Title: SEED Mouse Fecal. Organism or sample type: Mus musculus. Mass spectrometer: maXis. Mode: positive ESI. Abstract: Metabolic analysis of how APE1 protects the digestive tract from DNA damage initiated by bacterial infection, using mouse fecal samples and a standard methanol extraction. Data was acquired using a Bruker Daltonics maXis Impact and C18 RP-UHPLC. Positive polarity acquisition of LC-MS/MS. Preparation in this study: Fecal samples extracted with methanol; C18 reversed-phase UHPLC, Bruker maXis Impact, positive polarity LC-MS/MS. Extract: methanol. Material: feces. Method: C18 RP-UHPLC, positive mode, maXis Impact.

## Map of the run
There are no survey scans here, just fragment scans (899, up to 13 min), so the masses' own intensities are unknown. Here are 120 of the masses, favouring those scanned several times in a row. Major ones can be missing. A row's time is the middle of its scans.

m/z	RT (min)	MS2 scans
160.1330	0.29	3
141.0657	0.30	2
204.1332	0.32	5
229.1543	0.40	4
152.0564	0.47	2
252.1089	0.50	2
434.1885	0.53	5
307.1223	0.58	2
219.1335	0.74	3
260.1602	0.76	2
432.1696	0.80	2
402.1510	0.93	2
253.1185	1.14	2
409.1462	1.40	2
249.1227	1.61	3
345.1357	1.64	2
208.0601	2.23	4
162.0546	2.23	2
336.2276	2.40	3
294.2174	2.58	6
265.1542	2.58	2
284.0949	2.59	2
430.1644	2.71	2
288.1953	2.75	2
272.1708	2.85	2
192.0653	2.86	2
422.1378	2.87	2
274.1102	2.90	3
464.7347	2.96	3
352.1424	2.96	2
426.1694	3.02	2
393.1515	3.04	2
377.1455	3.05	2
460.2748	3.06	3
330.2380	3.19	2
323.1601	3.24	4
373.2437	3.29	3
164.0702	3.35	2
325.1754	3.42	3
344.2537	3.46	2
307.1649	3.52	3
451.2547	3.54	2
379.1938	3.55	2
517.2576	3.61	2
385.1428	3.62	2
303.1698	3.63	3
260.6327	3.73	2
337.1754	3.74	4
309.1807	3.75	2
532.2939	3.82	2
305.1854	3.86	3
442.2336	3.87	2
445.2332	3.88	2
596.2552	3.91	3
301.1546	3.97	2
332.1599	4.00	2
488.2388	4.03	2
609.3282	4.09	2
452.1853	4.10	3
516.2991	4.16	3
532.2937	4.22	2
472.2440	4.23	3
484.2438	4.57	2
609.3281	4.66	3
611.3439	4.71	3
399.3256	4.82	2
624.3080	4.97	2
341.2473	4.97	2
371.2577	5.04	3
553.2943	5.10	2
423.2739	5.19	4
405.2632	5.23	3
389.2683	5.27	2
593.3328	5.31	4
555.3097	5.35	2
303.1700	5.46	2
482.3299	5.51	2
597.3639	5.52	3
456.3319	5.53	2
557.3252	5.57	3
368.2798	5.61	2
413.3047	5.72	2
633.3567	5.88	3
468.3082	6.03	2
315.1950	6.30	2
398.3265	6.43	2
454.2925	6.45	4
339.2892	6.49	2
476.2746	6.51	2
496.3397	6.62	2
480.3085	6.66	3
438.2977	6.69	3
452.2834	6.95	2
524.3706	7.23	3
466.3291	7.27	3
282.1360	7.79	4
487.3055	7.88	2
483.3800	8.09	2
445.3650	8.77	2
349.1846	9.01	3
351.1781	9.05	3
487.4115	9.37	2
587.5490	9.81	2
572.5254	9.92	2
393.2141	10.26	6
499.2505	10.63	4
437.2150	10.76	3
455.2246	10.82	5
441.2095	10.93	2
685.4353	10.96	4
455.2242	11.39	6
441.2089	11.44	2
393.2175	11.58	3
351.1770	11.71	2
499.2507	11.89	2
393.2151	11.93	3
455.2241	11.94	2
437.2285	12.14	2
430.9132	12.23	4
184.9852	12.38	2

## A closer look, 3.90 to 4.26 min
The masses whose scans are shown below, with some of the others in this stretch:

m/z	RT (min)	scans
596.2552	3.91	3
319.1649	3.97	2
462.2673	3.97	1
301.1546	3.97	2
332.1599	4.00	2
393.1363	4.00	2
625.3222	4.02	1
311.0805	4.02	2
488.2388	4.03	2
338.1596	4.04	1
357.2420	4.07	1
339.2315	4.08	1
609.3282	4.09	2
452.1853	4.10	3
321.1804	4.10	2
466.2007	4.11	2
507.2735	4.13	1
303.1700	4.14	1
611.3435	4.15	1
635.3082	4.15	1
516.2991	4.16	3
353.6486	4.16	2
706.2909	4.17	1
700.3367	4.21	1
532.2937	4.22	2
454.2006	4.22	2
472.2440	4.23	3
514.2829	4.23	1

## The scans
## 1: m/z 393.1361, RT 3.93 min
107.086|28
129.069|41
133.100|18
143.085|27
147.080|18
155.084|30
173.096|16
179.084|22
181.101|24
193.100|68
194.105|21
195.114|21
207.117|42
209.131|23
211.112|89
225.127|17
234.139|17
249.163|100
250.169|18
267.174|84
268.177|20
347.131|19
Precursor loses CH2O2 to 347.131. Low-mass fragments fit 143.085 C11H11+, 133.100 C10H13+, 129.069 C10H9+, 107.086 C8H11+.

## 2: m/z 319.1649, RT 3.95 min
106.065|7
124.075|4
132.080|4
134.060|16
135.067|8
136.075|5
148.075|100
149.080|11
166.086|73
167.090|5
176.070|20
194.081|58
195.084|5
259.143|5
C17H23N2O4+; most likely C17H22N2O4 as [M+H]+. No structure assigned. (p = 0.88).
Annotated peaks: 106.065 C7H8N+; 124.075 C7H10NO+; 132.080 C9H10N+; 134.060 C8H8NO+; 136.075 C8H10NO+; 148.075 C9H10NO+; 166.086 C9H12NO2+; 176.070 C10H10NO2+; 194.081 C10H12NO3+; 259.143 C15H19N2O2+ loss of C2H4O2

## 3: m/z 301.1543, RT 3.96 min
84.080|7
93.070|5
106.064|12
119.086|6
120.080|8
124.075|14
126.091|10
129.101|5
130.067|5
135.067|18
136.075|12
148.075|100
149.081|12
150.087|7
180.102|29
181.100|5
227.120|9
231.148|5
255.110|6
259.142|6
C17H21N2O3+; most likely C17H20N2O3 as [M+H]+. No structure assigned. (p = 0.85).
Annotated peaks: 84.080 C5H10N+; 93.070 C7H9+; 106.064 C7H8N+; 119.086 C9H11+; 120.080 C8H10N+; 124.075 C7H10NO+; 126.091 C7H12NO+; 129.101 C6H13N2O+; 135.067 C8H9NO+•; 136.075 C8H10NO+; 148.075 C9H10NO+; 180.102 C10H14NO2+; 181.100 C14H13+; 231.148 C14H19N2O+ loss of C3H2O2

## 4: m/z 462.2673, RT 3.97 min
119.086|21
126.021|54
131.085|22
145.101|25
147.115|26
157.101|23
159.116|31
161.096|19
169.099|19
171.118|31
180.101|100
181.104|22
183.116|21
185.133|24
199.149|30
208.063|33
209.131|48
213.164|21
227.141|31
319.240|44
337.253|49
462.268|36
Ion formula probably C26H40NO4S+. (p = 0.64).
Annotated peaks: 119.086 C9H11+; 126.021 C2H8NO3S+; 131.085 C10H11+; 145.101 C11H13+; 157.101 C12H13+; 159.116 C12H15+; 161.096 C11H13O+; 180.101 C10H14NO2+; 183.116 C14H15+; 185.133 C14H17+; 208.063 C7H14NO4S+; 213.164 C16H21+; 337.253 C24H33O+; 462.268 C26H40NO4S+ (precursor)

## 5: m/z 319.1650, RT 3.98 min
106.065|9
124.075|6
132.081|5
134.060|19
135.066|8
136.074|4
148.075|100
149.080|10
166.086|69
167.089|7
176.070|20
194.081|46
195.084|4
C17H23N2O4+; most likely C17H22N2O4 as [M+H]+. No structure assigned. (p = 0.88).
Annotated peaks: 106.065 C7H8N+; 124.075 C7H10NO+; 132.081 C9H10N+; 134.060 C8H8NO+; 148.075 C9H10NO+; 166.086 C9H12NO2+; 176.070 C10H10NO2+; 194.081 C10H12NO3+

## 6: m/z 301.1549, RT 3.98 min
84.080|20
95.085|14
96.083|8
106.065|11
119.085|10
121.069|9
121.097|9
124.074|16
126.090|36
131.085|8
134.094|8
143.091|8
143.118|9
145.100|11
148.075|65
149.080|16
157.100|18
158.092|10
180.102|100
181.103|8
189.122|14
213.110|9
Ion formula probably C17H21N2O3+. (p = 0.52).
Annotated peaks: 84.080 C5H10N+; 95.085 C7H11+; 106.065 C7H8N+; 119.085 C9H11+; 121.097 C4H13N2O2+; 124.074 C7H10NO+; 126.090 C7H12NO+; 131.085 C10H11+; 143.118 C7H15N2O+; 148.075 C9H10NO+; 180.102 C10H14NO2+

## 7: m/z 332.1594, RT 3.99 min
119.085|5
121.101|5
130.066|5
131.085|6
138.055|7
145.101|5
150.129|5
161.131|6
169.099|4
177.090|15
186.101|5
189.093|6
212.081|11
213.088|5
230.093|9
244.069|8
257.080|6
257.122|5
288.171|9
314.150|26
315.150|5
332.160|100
Precursor loses C6H10O4 to 186.101. Low-mass fragments fit 145.101 C11H13+, 138.055 C7H8NO2+, 131.085 C10H11+, 121.101 C9H13+, 119.085 C9H11+. Formula candidates: C17H22N3O4+, score 0.48.

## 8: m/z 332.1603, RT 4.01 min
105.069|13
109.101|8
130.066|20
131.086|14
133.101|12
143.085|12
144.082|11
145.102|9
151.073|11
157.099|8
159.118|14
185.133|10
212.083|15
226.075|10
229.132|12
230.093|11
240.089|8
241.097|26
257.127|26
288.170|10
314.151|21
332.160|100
Ion formula probably C17H22N3O4+. This spectrum alone may not be enough to confirm it. (p = 0.71).
Annotated peaks: 105.069 C8H9+; 109.101 C8H13+; 130.066 C9H8N+; 131.086 C10H11+; 133.101 C10H13+; 143.085 C11H11+; 151.073 C7H9N3O+•; 185.133 C14H17+; 212.083 C14H12O2+•; 230.093 C12H12N3O2+; 240.089 C14H12N2O2+•; 241.097 C14H13N2O2+ loss of C3H9NO2; 288.170 C16H22N3O2+ loss of CO2; 332.160 C17H22N3O4+ (precursor)

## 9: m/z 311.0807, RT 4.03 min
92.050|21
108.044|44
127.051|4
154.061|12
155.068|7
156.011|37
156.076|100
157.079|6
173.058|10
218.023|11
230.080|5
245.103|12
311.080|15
Likely Sulfadimethoxine, COc1cc(NS(=O)(=O)c2ccc(N)cc2)nc(OC)n1 (C12H14N4O4S, [M+H]+). (p = 0.79).
Annotated peaks: 92.050 C6H6N+ from *c1ccc(N)cc1; 108.044 C6H6NO+; 127.051 C5H7N2O2+; 154.061 C6H8N3O2+ from *Nc1cc(OC)nc(OC)n1; 156.011 C6H6NO2S+ from *S(=O)(=O)c1ccc(N)cc1; 156.076 C6H10N3O2+ from *Nc1cc(OC)nc(OC)n1; 173.058 C9H7N3O+•; 218.023 C6H8N3O4S+ from *S(=O)(=O)Nc1cc(OC)nc(OC)n1; 245.103 C12H13N4O2+ loss of H2O2S; 311.080 C12H15N4O4S+ (precursor)
Chance of each structure for C12H14N4O4S [M+H]+: Sulfadimethoxine, COc1cc(NS(=O)(=O)c2ccc(N)cc2)nc(OC)n1, p=0.79; sulphamoprine, COc1cc(OC)nc(NS(=O)(=O)c2ccc(N)cc2)n1, p=0.09; Sulfadoxine, COc1ncnc(NS(=O)(=O)c2ccc(N)cc2)c1OC, p=0.05; other, p=0.07

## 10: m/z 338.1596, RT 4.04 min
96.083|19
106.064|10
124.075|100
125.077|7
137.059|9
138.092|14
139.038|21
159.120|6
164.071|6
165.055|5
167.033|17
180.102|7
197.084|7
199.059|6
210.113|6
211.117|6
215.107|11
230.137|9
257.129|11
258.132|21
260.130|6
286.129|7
The ion is C17H24NO6+. (p = 0.96).
Annotated peaks: 106.064 C7H8N+; 124.075 C7H10NO+; 137.059 C8H9O2+; 138.092 C8H12NO+; 139.038 C7H7O3+; 165.055 C9H9O3+; 167.033 C8H7O4+; 180.102 C10H14NO2+; 199.059 C9H11O5+; 211.117 C8H19O6+; 286.129 C13H20NO6+ loss of C4H4

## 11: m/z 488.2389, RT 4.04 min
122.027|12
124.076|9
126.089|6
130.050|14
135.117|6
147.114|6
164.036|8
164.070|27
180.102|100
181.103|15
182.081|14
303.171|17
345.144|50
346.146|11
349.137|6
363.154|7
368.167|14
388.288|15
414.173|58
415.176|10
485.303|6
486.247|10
Low-mass fragments fit 135.117 C10H15+, 130.050 C5H8NO3+.

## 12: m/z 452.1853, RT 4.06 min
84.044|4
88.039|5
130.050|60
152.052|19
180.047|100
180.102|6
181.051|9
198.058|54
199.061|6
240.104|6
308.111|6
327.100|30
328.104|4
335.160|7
Low-mass fragments fit 130.050 C5H8NO3+, 88.039 C3H6NO2+. Formula candidates: C21H30N3O6S+, score 0.09.

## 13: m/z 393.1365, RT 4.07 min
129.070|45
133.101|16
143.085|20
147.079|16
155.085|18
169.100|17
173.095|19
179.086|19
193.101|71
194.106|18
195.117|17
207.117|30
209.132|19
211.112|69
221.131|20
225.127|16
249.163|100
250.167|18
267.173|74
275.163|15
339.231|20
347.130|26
Precursor loses CH2O2 to 347.130. Low-mass fragments fit 169.100 C13H13+, 155.085 C12H11+, 143.085 C11H11+, 133.101 C10H13+, 129.070 C10H9+.

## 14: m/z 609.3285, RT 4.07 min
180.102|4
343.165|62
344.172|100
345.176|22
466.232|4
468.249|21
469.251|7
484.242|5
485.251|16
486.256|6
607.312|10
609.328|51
Ion formula probably C33H45N4O7+. (p = 0.79).
Annotated peaks: 180.102 C10H14NO2+; 343.165 C19H23N2O4+; 344.172 C19H24N2O4+•; 466.232 C26H32N3O5+; 468.249 C26H34N3O5+; 484.242 C26H34N3O6+; 485.251 C28H37O7+; 609.328 C33H45N4O7+ (precursor)

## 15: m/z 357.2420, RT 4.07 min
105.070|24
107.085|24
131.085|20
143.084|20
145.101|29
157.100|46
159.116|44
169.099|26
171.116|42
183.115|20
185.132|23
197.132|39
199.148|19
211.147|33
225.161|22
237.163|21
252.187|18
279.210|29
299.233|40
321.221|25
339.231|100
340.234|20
[M+H-2H2O]+ of C23H36O5; best candidate, uncertain: CC(CC(=O)O)C1CCC2C3C(O)CC4CC(=O)CCC4(C)C3CC(O)C12C. (p = 0.52).
Annotated peaks: 105.070 C8H9+; 107.085 C8H11+; 131.085 C10H11+; 145.101 C11H13+; 157.100 C12H13+; 159.116 C12H15+; 171.116 C13H15+; 185.132 C14H17+; 197.132 C15H17+; 199.148 C15H19+; 211.147 C16H19+; 237.163 C18H21+; 252.187 C19H24+•; 279.210 C21H27+ loss of C2H6O3; 321.221 C23H29O+ loss of 2 H2O; 339.231 C23H31O2+ loss of H2O
Chance of each structure: CC(CC(=O)O)C1CCC2C3C(O)CC4CC(=O)CCC4(C)C3CC(O)C12C as [M+H-2H2O]+, p=0.52; CC(CCC(=O)O)C1CCC2C3C(O)CC4CC(O)CCC4(C)C3CC3OC312 as [M+H-2H2O]+, p=0.12; CC12CCC(O)CC1=CCC1C2CCC2(C)C1C1CC1C21CCC(=O)O1 as [M+H]+, p=0.04; other, p=0.32

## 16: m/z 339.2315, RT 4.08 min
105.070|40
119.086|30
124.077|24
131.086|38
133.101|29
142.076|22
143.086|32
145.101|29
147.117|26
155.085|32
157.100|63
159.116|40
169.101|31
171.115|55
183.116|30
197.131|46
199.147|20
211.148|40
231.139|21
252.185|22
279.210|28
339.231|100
The ion is C23H31O2+. (p = 1.00).
Annotated peaks: 105.070 C8H9+; 119.086 C9H11+; 131.086 C10H11+; 133.101 C10H13+; 143.086 C11H11+; 145.101 C11H13+; 147.117 C11H15+; 155.085 C12H11+; 157.100 C12H13+; 159.116 C12H15+; 169.101 C13H13+; 183.116 C14H15+; 197.131 C15H17+; 199.147 C15H19+; 211.148 C16H19+; 279.210 C21H27+ loss of C2H4O2; 339.231 C23H31O2+ (precursor)

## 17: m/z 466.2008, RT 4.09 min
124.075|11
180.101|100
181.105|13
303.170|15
Low-mass fragments fit 124.075 C7H10NO+. Formula candidates: C22H32N3O6S+, score 0.36.

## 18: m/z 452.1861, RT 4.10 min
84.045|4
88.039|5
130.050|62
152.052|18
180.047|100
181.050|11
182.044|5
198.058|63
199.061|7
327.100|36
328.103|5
Low-mass fragments fit 130.050 C5H8NO3+, 88.039 C3H6NO2+.

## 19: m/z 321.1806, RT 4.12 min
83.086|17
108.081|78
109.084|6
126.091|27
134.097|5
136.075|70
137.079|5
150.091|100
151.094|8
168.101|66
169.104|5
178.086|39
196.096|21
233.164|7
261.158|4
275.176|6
C17H25N2O4+; most likely C17H24N2O4 as [M+H]+. No structure assigned. (p = 0.90).
Annotated peaks: 83.086 C6H11+; 108.081 C7H10N+; 126.091 C7H12NO+; 134.097 C9H12N+; 136.075 C8H10NO+; 150.091 C9H12NO+; 168.101 C9H14NO2+; 178.086 C10H12NO2+; 196.096 C10H14NO3+; 233.164 C14H21N2O+ loss of C3H4O3; 275.176 C16H23N2O2+ loss of CH2O2

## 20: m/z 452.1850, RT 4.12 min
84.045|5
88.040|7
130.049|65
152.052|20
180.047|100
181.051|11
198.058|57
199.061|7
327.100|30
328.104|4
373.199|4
Formula candidates: C21H30N3O6S+, score 0.67. The first would be C21H29N3O6S as [M+H]+. Assuming C21H30N3O6S+: assigned ions: 327.100 C14H19N2O5S+, 198.058 C9H12NO2S+, 180.047 C9H10NOS+, 152.052 C8H10NS+, 130.049 C5H8NO3+, 88.040 C3H6NO2+, 84.045 C4H6NO+.

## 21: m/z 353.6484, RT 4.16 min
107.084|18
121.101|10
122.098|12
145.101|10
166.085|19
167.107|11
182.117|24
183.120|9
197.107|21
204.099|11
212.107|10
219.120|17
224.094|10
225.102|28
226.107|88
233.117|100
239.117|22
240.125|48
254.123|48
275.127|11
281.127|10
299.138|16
Low-mass fragments fit 145.101 C11H13+, 121.101 C9H13+.

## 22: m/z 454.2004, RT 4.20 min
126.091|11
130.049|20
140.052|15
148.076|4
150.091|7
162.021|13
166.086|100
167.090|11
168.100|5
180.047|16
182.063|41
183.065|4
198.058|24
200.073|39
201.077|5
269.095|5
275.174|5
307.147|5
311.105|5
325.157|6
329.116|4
Ion formula probably C21H32N3O6S+. (p = 0.54).
Annotated peaks: 126.091 C7H12NO+; 130.049 C5H8NO3+; 140.052 C7H10NS+; 148.076 C9H10NO+; 150.091 C9H12NO+; 162.021 C5H8NO3S+; 166.086 C9H12NO2+; 180.047 C9H10NOS+; 182.063 C9H12NOS+; 198.058 C9H12NO2S+; 200.073 C9H14NO2S+; 269.095 C12H17N2O3S+; 275.174 C16H23N2O2+; 307.147 C16H23N2O2S+; 311.105 C14H19N2O4S+; 325.157 C16H25N2O3S+; 329.116 C14H21N2O5S+

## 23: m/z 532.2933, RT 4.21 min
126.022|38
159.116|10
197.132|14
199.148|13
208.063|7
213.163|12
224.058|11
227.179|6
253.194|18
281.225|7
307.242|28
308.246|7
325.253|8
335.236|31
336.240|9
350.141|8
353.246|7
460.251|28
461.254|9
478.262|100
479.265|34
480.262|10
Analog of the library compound (CC(CCC(O)C(C)C(=O)NCCS(=O)(=O)O)C1CCC2C3C(O)CC4CC(O)CCC4(C)C3CC(O)C12C); mass difference -42.0470, -C3H6. 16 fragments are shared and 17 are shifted. Ion C26H46NO8S+, neutral C26H45NO8S. The link is tentative.
Annotated peaks: 126.022 C2H8NO3S+; 159.116 C12H15+; 197.132 C15H17+; 199.148 C15H19+; 208.063 C7H14NO4S+; 213.163 C16H21+; 227.179 C17H23+; 253.194 C19H25+; 281.225 C21H29+; 307.242 C23H31+; 335.236 C24H31O+; 353.246 C24H33O2+; 460.251 C26H38NO4S+; 478.262 C26H40NO5S+ loss of 3 H2O; 480.262 C22H42NO8S+ loss of C4H4

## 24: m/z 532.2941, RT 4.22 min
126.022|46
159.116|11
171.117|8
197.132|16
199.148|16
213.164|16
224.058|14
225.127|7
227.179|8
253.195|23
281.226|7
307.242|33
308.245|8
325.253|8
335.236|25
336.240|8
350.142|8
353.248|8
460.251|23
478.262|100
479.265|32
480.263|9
Level 3: related to the [M+H]+ ion of a known compound, CC(CCC(O)C(C)C(=O)NCCS(=O)(=O)O)C1CCC2C3C(O)CC4CC(O)CCC4(C)C3CC(O)C12C, with -C3H6 (-42.0470 Da). 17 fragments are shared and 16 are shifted. Formula C26H45NO8S, [M+H]+. The link is tentative.
Annotated peaks: 126.022 C2H8NO3S+; 159.116 C12H15+; 171.117 C13H15+; 197.132 C15H17+; 199.148 C15H19+; 213.164 C16H21+; 225.127 C16H17O+; 227.179 C17H23+; 253.195 C19H25+; 281.226 C21H29+; 307.242 C23H31+; 335.236 C24H31O+; 460.251 C26H38NO4S+; 478.262 C26H40NO5S+ loss of 3 H2O

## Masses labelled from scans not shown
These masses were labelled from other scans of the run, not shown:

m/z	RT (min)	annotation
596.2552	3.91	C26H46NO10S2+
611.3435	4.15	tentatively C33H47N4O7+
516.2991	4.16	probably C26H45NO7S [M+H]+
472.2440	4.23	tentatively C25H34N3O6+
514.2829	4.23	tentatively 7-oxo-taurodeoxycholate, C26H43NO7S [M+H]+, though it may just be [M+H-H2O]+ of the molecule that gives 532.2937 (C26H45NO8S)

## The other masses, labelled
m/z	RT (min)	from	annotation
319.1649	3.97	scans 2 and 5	probably C17H22N2O4 [M+H]+
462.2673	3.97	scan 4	tentatively C26H40NO4S+
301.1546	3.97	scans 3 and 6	probably C17H20N2O3 [M+H]+
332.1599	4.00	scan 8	tentatively C17H22N3O4+
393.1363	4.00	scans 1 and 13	unassigned
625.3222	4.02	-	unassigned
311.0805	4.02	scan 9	likely Sulfadimethoxine, C12H14N4O4S [M+H]+, often an added standard
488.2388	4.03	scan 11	unassigned
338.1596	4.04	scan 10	C17H24NO6+
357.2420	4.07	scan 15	tentatively CC(CC(=O)O)C1CCC2C3C(O)CC4CC(=O)CCC4(C)C3CC(O)C12C, C23H36O5 [M+H-2H2O]+
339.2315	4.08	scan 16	C23H31O2+
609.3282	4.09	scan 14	tentatively C33H45N4O7+
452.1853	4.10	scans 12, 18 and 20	unassigned
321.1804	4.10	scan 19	probably C17H24N2O4 [M+H]+
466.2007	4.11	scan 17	unassigned
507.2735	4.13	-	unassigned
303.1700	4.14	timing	probably [M+H-H2O]+ of the molecule that gives 321.1804 (C17H24N2O4)
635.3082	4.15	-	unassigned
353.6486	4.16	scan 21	unassigned
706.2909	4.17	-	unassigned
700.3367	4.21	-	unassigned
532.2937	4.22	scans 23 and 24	probably C26H45NO8S [M+H]+
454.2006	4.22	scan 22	tentatively C21H32N3O6S+

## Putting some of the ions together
- At 4.10 min, 2 masses probably come from one molecule, C17H24N2O4: 321.1804 [M+H]+ and 303.1700 [M+H-H2O]+.